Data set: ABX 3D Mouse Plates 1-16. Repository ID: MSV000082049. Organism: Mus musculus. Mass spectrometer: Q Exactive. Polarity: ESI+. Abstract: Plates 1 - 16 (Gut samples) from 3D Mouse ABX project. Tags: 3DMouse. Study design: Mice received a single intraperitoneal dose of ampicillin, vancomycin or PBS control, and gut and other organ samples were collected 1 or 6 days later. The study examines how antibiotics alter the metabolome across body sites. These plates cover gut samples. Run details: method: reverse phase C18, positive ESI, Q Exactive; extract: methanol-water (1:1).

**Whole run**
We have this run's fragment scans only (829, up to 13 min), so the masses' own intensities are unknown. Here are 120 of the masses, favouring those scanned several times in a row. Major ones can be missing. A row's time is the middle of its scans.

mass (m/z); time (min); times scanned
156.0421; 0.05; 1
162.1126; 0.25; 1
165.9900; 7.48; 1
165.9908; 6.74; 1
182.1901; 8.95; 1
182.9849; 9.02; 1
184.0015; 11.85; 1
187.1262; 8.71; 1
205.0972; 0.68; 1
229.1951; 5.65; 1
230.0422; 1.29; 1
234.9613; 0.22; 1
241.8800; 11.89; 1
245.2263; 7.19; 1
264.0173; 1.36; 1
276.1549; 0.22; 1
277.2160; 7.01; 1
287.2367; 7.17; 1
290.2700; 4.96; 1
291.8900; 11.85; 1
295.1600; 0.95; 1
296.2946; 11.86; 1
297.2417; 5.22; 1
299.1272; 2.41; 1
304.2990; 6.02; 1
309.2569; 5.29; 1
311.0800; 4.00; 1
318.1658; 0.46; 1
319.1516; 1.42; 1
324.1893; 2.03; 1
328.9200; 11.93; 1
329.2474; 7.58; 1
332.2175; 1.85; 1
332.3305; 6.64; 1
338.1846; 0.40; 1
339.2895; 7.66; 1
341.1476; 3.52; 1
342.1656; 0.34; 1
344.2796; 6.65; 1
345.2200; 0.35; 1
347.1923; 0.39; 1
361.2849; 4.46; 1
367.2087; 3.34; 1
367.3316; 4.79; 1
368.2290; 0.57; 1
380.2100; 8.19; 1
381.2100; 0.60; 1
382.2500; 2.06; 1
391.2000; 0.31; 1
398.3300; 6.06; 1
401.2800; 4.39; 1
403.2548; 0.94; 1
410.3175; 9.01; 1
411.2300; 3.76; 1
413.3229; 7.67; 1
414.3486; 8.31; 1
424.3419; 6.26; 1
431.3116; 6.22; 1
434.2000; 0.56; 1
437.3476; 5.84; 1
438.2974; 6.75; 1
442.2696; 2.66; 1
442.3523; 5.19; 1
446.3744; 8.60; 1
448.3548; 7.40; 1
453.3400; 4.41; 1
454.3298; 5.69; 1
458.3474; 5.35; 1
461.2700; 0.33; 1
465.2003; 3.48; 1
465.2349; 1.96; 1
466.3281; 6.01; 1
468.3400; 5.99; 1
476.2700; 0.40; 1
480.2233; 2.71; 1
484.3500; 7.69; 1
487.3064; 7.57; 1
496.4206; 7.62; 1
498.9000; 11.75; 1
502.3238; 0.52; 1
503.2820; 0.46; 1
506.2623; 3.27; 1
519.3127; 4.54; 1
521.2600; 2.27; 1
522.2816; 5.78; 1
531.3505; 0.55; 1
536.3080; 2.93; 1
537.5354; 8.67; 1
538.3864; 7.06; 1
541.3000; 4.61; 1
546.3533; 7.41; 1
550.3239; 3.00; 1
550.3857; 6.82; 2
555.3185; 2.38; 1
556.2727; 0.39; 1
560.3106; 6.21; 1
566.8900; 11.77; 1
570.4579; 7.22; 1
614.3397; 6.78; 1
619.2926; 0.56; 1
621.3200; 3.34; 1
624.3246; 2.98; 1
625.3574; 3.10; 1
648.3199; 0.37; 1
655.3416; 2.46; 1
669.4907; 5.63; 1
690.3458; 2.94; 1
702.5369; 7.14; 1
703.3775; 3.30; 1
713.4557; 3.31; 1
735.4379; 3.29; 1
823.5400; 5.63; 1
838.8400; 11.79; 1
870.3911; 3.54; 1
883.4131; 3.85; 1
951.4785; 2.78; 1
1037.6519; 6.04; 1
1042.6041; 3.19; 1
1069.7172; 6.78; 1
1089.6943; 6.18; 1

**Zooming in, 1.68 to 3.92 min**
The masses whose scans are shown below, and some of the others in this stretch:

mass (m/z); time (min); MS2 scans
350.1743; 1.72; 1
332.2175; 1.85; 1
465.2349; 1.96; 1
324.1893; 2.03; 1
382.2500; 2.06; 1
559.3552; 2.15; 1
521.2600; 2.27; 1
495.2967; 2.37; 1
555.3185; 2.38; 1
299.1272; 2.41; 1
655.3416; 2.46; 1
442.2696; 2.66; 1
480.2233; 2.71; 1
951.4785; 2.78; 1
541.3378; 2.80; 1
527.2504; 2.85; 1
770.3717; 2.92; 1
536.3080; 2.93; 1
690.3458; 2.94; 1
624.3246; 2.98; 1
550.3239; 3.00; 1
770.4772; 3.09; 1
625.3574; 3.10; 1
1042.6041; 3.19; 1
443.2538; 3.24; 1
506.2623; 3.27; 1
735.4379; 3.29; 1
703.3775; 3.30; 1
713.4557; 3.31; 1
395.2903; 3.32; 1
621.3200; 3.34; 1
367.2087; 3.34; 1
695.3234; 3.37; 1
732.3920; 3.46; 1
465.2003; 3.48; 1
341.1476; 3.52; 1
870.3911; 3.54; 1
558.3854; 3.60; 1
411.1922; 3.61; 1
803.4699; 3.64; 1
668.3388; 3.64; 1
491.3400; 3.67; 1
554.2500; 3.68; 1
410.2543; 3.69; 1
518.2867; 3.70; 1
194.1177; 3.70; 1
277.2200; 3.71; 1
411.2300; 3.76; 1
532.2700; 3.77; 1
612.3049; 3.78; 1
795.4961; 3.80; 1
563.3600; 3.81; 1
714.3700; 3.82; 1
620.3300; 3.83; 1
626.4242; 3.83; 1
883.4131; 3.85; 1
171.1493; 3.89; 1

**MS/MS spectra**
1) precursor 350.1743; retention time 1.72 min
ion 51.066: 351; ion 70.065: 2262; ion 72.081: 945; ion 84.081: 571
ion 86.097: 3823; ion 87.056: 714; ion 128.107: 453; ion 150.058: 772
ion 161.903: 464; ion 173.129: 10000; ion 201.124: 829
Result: Ion C14H28N3O5S+, likely [M+H]+ of C14H27N3O5S; structure open.
Chance of each structure for C14H27N3O5S [M+H]+: Ser-Ile-Met, CCC(C)C(NC(=O)C(N)CO)C(=O)NC(CCSC)C(=O)O (0.11); Ser-Leu-Met, CSCCC(NC(=O)C(CC(C)C)NC(=O)C(N)CO)C(=O)O (0.06); something else (0.83)
Assigned peaks: 201.124: C9H17N2O3+; 173.129: C8H17N2O2+; 150.058: C5H12NO2S+; 128.107: C7H14NO+; 87.056: C3H7N2O+; 86.097: C5H12N+; 84.081: C5H10N+; 72.081: C4H10N+; 70.065: C4H8N+

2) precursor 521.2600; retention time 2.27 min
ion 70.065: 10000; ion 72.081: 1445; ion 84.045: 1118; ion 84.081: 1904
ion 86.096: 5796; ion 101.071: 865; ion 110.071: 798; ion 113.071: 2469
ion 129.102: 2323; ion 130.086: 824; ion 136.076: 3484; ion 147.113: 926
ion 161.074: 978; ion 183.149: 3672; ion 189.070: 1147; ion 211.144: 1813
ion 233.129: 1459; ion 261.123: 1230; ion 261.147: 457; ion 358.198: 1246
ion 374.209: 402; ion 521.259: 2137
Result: Ion C25H37N4O8+, likely [M+H]+ of C25H36N4O8; structure open.
Chance of each structure for C25H36N4O8 [M+H]+: CCC(C)C(NC(=O)C1CCCN1C(=O)C(N)Cc1ccc(O)cc1)C(=O)NC(CCC(=O)O)C(=O)O (in silico) (0.15); CC(C)CC(NC(=O)C1CCCN1C(=O)C(N)Cc1ccc(O)cc1)C(=O)NC(CCC(=O)O)C(=O)O (in silico) (0.05); something else (0.80)
Assigned peaks: 521.259: C25H37N4O8+ precursor; 358.198: C16H28N3O6+; 261.123: C14H17N2O3+; 233.129: C13H17N2O2+; 211.144: C11H19N2O2+; 189.070: C15H9+; 183.149: C10H19N2O+; 147.113: C6H15N2O2+; 136.076: C8H10NO+; 130.086: C6H12NO2+; 129.102: C6H13N2O+; 113.071: C5H9N2O+; 110.071: C5H8N3+; 101.071: C4H9N2O+; 86.096: C5H12N+; 84.081: C5H10N+; 84.045: C4H6NO+; 72.081: C4H10N+; 70.065: C4H8N+

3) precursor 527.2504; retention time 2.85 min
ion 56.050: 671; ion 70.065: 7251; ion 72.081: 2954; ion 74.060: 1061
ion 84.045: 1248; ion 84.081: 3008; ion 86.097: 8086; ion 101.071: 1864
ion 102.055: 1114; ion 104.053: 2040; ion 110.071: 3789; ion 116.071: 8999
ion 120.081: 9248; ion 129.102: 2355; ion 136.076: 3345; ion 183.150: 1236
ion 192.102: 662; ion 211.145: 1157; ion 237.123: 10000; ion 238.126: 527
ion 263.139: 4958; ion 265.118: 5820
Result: Ion C27H35N4O7+, likely [M+H]+ of C27H34N4O7; structure open.
Chance of each structure for C27H34N4O7 [M+H]+: CC(O)C(N)C(=O)NC(Cc1ccc(O)cc1)C(=O)NC(Cc1ccccc1)C(=O)N1CCCC1C(=O)O (in silico) (0.22); something else (0.78)
Assigned peaks: 265.118: C13H17N2O4+; 263.139: C14H19N2O3+; 237.123: C12H17N2O3+; 211.145: C11H19N2O2+; 192.102: C11H14NO2+; 183.150: C10H19N2O+; 136.076: C8H10NO+; 129.102: C6H13N2O+; 120.081: C8H10N+; 116.071: C5H10NO2+; 110.071: C5H8N3+; 102.055: C4H8NO2+; 101.071: C4H9N2O+; 86.097: C5H12N+; 84.081: C5H10N+; 84.045: C4H6NO+; 74.060: C3H8NO+; 72.081: C4H10N+; 70.065: C4H8N+; 56.050: C3H6N+

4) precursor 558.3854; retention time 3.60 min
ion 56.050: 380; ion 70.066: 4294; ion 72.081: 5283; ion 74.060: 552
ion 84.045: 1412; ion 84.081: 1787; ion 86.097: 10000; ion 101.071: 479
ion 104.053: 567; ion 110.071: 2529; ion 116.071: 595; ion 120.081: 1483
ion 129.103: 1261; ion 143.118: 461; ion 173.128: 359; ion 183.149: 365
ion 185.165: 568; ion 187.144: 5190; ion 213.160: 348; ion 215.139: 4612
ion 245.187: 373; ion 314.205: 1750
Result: Ion C27H52N5O7+, likely [M+H]+ of C27H51N5O7; structure open.
Assigned peaks: 314.205: C10H28N5O6+; 215.139: C10H19N2O3+; 187.144: C9H19N2O2+; 185.165: C10H21N2O+; 143.118: C7H15N2O+; 129.103: C6H13N2O+; 120.081: C8H10N+; 116.071: C5H10NO2+; 110.071: C5H8N3+; 101.071: C4H9N2O+; 86.097: C5H12N+; 84.081: C5H10N+; 84.045: C4H6NO+; 74.060: C3H8NO+; 72.081: C4H10N+; 70.066: C4H8N+

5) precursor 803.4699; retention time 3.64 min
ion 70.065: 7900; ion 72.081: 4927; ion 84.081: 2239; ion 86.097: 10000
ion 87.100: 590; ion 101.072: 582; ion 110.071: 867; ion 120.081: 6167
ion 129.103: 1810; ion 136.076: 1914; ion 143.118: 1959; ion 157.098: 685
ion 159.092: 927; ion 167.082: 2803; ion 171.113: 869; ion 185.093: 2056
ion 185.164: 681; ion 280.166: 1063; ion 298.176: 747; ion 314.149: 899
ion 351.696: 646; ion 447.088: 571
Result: Low-mass fragments fit 171.113 C8H15N2O2+, 159.092 C10H11N2+, 157.098 C7H13N2O2+, 143.118 C7H15N2O+, 136.076 C8H10NO+, 129.103 C6H13N2O+, 120.081 C8H10N+, 110.071 C5H8N3+, 86.097 C5H12N+, 84.081 C5H10N+, 72.081 C4H10N+, 70.065 C4H8N+. Often a marker: 136.076 (tyrosine immonium), 120.081 (phenylalanine immonium), 86.097 (leucine or isoleucine immonium); isomers are possible.

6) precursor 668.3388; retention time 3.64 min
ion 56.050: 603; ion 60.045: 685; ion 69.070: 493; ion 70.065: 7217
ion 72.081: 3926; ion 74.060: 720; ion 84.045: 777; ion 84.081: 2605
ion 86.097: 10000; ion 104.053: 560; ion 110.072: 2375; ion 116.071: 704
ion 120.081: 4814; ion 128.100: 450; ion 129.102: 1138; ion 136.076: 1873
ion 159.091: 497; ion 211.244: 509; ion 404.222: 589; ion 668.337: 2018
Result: Low-mass fragments fit 136.076 C8H10NO+, 129.102 C6H13N2O+, 120.081 C8H10N+, 116.071 C5H10NO2+, 110.072 C5H8N3+, 86.097 C5H12N+, 84.081 C5H10N+, 84.045 C4H6NO+, 74.060 C3H8NO+, 72.081 C4H10N+, 70.065 C4H8N+, 60.045 C2H6NO+, 56.050 C3H6N+. Often a marker: 136.076 (tyrosine immonium), 120.081 (phenylalanine immonium), 110.072 (histidine immonium); isomers are possible.

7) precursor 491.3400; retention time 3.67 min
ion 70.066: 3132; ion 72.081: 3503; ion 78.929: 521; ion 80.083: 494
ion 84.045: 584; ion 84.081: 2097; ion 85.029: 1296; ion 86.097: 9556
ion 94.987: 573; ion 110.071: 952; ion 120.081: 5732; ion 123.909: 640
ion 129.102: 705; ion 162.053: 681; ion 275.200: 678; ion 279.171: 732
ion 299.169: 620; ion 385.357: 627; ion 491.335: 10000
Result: Tentatively the lipid CAR 18:1;O4 (C25H47NO8, [M+H]+). What was isolated is the M+1 isotope of that ion.

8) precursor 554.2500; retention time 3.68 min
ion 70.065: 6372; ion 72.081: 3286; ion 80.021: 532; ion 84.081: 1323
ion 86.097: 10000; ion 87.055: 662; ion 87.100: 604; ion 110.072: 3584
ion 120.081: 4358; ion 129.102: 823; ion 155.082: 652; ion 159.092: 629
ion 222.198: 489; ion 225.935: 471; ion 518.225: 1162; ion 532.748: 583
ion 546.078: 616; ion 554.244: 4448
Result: Low-mass fragments fit 159.092 C10H11N2+, 129.102 C6H13N2O+, 120.081 C8H10N+, 87.055 C3H7N2O+, 86.097 C5H12N+, 84.081 C5H10N+, 72.081 C4H10N+, 70.065 C4H8N+. Often a marker: 120.081 (phenylalanine immonium), 86.097 (leucine or isoleucine immonium), 70.065 (proline immonium); isomers are possible.

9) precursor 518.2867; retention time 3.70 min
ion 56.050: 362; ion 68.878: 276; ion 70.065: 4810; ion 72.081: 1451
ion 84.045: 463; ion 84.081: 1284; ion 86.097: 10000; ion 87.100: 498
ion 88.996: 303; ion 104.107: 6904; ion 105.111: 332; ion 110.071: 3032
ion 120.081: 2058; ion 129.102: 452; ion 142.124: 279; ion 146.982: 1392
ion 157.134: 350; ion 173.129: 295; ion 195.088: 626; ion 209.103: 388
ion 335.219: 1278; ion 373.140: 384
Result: Tentatively the lipid PC 15:0 (C23H46NO8P, [M+Na]+). A better scan would help confirm this.
Assigned peaks: 335.219: C18H32NaO4+; 146.982: C2H5NaO4P+; 120.081: C8H10N+; 104.107: C5H14NO+; 86.097: C5H12N+; 84.081: C5H10N+; 84.045: C4H6NO+; 72.081: C4H10N+; 70.065: C4H8N+

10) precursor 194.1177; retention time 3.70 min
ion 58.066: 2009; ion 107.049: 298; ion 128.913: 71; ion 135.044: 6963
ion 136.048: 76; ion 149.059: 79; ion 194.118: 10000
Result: [M]+ of C11H16NO2; best candidate, uncertain: (4-carboxyphenyl)methyl-trimethylazanium, C[N+](C)(C)Cc1ccc(C(=O)O)cc1.
Chance of each structure for C11H16NO2 [M]+: (4-carboxyphenyl)methyl-trimethylazanium, C[N+](C)(C)Cc1ccc(C(=O)O)cc1 (0.58); (3-carboxyphenyl)methyl-trimethylazanium, C[N+](C)(C)Cc1cccc(C(=O)O)c1 (0.06); something else (0.36)
Assigned peaks: 194.118: C11H16NO2+ precursor; 135.044: C8H7O2+ (loss of C3H9N); 107.049: C7H7O+ (loss of C4H9NO); 58.066: C3H8N+

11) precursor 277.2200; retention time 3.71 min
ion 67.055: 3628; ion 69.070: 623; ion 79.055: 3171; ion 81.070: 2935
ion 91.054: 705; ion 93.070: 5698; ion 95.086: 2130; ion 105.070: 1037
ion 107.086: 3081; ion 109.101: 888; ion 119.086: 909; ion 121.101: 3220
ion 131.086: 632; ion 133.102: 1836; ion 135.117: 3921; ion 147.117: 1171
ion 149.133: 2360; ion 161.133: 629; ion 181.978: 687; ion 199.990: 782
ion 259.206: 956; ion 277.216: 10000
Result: Low-mass fragments fit 69.070 C5H9+, 67.055 C5H7+. Ranked ion formulas (unconfirmed): C15H33O2S+, score 0.14.

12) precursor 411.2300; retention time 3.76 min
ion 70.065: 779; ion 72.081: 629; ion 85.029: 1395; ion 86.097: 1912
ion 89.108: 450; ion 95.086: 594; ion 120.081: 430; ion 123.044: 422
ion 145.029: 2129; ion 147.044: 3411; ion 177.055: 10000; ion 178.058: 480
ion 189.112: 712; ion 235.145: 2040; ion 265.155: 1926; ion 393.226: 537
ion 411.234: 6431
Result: Low-mass fragments fit 95.086 C7H11+, 86.097 C5H12N+, 85.029 C4H5O2+, 72.081 C4H10N+, 70.065 C4H8N+. Often a marker: 86.097 (leucine or isoleucine immonium); isomers are possible. Ranked ion formulas (unconfirmed): C21H35N2O4S+, score 0.20.

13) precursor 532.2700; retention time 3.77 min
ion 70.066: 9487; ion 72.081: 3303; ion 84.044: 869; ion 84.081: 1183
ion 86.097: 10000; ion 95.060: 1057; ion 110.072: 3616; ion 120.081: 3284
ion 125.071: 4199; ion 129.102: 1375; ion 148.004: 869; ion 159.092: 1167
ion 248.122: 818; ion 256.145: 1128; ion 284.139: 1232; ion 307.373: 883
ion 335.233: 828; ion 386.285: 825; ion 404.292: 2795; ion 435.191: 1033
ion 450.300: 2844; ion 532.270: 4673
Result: Low-mass fragments fit 159.092 C10H11N2+, 129.102 C6H13N2O+, 125.071 C6H9N2O+, 120.081 C8H10N+, 95.060 C5H7N2+, 86.097 C5H12N+, 84.081 C5H10N+, 84.044 C4H6NO+, 72.081 C4H10N+, 70.066 C4H8N+. Often a marker: 120.081 (phenylalanine immonium), 86.097 (leucine or isoleucine immonium), 70.066 (proline immonium); isomers are possible.

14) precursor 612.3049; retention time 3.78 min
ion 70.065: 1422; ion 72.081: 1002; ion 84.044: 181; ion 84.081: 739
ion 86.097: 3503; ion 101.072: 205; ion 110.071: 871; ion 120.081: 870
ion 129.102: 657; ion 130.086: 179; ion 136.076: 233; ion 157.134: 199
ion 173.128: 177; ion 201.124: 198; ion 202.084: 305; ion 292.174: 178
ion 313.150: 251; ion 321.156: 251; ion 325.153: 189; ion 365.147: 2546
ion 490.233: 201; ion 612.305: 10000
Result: Low-mass fragments fit 136.076 C8H10NO+, 120.081 C8H10N+, 110.071 C5H8N3+, 101.072 C4H9N2O+, 86.097 C5H12N+, 84.081 C5H10N+, 84.044 C4H6NO+, 72.081 C4H10N+, 70.065 C4H8N+. Often a marker: 120.081 (phenylalanine immonium), 110.071 (histidine immonium), 86.097 (leucine or isoleucine immonium); isomers are possible.

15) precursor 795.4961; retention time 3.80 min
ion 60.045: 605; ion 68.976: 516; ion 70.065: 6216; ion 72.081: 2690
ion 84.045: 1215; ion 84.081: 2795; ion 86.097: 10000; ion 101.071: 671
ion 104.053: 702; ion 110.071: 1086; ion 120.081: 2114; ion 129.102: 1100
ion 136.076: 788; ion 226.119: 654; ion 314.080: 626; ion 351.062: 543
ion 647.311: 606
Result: Tentative composition C38H67N8O10+. This ion alone may not settle the call.
Assigned peaks: 314.080: C20H12NO3+; 226.119: C10H16N3O3+; 136.076: C8H10NO+; 129.102: C6H13N2O+; 120.081: C8H10N+; 110.071: C5H8N3+; 101.071: C4H9N2O+; 86.097: C5H12N+; 84.081: C5H10N+; 84.045: C4H6NO+; 72.081: C4H10N+; 70.065: C4H8N+; 60.045: C2H6NO+

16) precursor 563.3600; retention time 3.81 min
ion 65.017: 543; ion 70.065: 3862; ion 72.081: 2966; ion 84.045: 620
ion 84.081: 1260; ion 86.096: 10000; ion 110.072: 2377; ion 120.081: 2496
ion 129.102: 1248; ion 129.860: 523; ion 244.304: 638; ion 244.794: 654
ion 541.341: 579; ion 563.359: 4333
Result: Low-mass fragments fit 129.102 C6H13N2O+, 120.081 C8H10N+, 86.096 C5H12N+, 84.081 C5H10N+, 84.045 C4H6NO+, 72.081 C4H10N+, 70.065 C4H8N+. Often a marker: 120.081 (phenylalanine immonium), 86.096 (leucine or isoleucine immonium), 70.065 (proline immonium); isomers are possible.

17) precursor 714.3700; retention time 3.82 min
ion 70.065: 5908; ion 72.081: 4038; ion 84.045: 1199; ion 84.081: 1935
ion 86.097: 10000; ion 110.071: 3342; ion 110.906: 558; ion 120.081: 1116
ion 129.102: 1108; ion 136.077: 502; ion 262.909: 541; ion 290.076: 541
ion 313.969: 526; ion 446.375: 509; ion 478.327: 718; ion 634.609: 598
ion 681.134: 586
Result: Low-mass fragments fit 129.102 C6H13N2O+, 120.081 C8H10N+, 110.071 C5H8N3+, 86.097 C5H12N+, 84.081 C5H10N+, 84.045 C4H6NO+, 72.081 C4H10N+, 70.065 C4H8N+. Often a marker: 110.071 (histidine immonium), 86.097 (leucine or isoleucine immonium), 84.081 (lysine or pipecolate immonium); isomers are possible.

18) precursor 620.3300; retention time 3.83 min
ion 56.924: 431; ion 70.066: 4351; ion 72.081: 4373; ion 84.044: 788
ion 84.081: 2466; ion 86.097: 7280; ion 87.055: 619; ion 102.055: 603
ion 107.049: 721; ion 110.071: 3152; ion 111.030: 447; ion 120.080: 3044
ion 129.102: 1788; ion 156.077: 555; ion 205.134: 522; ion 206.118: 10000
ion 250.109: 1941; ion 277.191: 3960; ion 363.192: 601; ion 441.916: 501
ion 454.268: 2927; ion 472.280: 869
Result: Tentative composition C35H46N3O7+. A better scan would help confirm this.
Assigned peaks: 472.280: C26H38N3O5+; 454.268: C23H38N2O7+•; 363.192: C19H27N2O5+; 277.191: C16H25N2O2+; 206.118: C12H16NO2+; 205.134: C12H17N2O+; 156.077: C6H10N3O2+; 129.102: C6H13N2O+; 120.080: C8H10N+; 110.071: C5H8N3+; 107.049: C7H7O+; 102.055: C4H8NO2+; 87.055: C3H7N2O+; 86.097: C5H12N+; 84.081: C5H10N+; 84.044: C4H6NO+; 72.081: C4H10N+; 70.066: C4H8N+

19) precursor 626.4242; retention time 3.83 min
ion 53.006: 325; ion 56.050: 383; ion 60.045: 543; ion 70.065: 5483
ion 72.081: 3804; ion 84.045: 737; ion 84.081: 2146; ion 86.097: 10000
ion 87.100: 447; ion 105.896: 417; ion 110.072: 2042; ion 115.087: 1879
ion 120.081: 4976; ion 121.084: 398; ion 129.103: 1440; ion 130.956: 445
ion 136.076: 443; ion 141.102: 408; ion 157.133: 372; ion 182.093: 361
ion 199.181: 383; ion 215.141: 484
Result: Ion formula C30H56N7O7+; adduct and structure open. A better scan would help confirm this.
Assigned peaks: 141.102: C7H13N2O+; 136.076: C8H10NO+; 129.103: C6H13N2O+; 120.081: C8H10N+; 115.087: C5H11N2O+; 110.072: C5H8N3+; 86.097: C5H12N+; 84.081: C5H10N+; 84.045: C4H6NO+; 72.081: C4H10N+; 70.065: C4H8N+; 60.045: C2H6NO+

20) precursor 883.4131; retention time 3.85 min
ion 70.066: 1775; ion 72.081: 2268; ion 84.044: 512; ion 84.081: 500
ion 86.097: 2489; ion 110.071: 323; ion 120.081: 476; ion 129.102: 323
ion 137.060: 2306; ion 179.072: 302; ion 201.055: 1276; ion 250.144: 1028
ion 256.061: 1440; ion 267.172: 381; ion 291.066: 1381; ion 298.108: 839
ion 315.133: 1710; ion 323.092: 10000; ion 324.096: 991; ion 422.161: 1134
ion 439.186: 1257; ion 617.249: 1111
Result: Low-mass fragments fit 86.097 C5H12N+, 84.081 C5H10N+, 84.044 C4H6NO+, 72.081 C4H10N+, 70.066 C4H8N+. Often a marker: 86.097 (leucine or isoleucine immonium), 70.066 (proline immonium); isomers are possible.

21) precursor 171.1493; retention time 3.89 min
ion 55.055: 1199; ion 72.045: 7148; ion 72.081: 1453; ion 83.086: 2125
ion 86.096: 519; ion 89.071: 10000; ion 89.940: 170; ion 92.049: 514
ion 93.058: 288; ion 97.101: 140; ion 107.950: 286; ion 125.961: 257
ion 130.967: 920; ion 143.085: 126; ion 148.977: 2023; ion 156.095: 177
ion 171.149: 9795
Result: Ion C9H19N2O+, likely [M+H]+ of C9H18N2O; structure open.
Chance of each structure for C9H18N2O [M+H]+: 3-Cyclohexyl-1,1-dimethylurea, CN(C)C(=O)NC1CCCCC1 (0.27); something else (0.73)
Assigned peaks: 171.149: C9H19N2O+ precursor; 92.049: C6H6N+; 89.071: C3H9N2O+ (loss of C6H10); 86.096: C5H12N+ (loss of C4H7NO); 83.086: C6H11+ (loss of C3H8N2O); 72.081: C4H10N+ (loss of C5H9NO); 72.045: C3H6NO+ (loss of C6H13N); 55.055: C4H7+

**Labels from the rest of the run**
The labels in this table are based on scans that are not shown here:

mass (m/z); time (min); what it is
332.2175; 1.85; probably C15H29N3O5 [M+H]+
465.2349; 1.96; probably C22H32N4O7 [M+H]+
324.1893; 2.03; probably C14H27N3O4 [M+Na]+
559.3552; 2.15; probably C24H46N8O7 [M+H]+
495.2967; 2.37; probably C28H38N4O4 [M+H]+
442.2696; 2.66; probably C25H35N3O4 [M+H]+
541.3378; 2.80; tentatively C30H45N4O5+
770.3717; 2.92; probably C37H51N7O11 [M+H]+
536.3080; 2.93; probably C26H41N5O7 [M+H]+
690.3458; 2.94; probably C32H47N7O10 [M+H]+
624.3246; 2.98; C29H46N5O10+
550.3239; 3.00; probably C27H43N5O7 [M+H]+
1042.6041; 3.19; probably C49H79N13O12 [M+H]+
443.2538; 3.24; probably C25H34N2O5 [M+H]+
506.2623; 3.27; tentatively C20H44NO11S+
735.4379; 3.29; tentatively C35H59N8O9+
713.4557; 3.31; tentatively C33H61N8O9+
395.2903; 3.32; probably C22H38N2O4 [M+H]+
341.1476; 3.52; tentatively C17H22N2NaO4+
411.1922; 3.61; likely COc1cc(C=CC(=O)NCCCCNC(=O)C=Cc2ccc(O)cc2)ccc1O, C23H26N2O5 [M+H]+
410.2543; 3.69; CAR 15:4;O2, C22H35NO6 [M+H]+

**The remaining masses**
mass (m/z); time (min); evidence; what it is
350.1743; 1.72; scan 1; probably C14H27N3O5S [M+H]+
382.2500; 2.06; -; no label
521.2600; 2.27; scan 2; probably C25H36N4O8 [M+H]+
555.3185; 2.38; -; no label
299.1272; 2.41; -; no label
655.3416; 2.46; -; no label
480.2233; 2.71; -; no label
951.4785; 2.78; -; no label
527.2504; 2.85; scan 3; probably C27H34N4O7 [M+H]+
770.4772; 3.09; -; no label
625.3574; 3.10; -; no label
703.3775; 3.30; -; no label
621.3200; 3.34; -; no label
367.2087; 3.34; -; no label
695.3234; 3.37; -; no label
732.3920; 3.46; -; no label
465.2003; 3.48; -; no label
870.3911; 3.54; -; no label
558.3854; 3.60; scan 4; probably C27H51N5O7 [M+H]+
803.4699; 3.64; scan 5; no label
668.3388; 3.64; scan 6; no label
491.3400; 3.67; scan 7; perhaps an isotope peak of C25H48NO8+
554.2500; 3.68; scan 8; no label
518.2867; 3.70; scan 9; tentatively PC 15:0, C23H46NO8P [M+Na]+
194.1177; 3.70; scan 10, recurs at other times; tentatively (4-carboxyphenyl)methyl-trimethylazanium, C11H16NO2 [M]+, usually a lab contaminant (perhaps background, or a peak's tail)
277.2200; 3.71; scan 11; no label
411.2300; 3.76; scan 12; no label
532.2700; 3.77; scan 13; no label
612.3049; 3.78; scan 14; no label
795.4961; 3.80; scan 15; tentatively C38H67N8O10+
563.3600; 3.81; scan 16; no label
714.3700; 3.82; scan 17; no label
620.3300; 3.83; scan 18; tentatively C35H46N3O7+
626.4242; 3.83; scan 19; probably C30H56N7O7+
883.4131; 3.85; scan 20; no label
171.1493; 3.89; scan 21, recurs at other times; probably C9H18N2O [M+H]+ (perhaps background, or a peak's tail)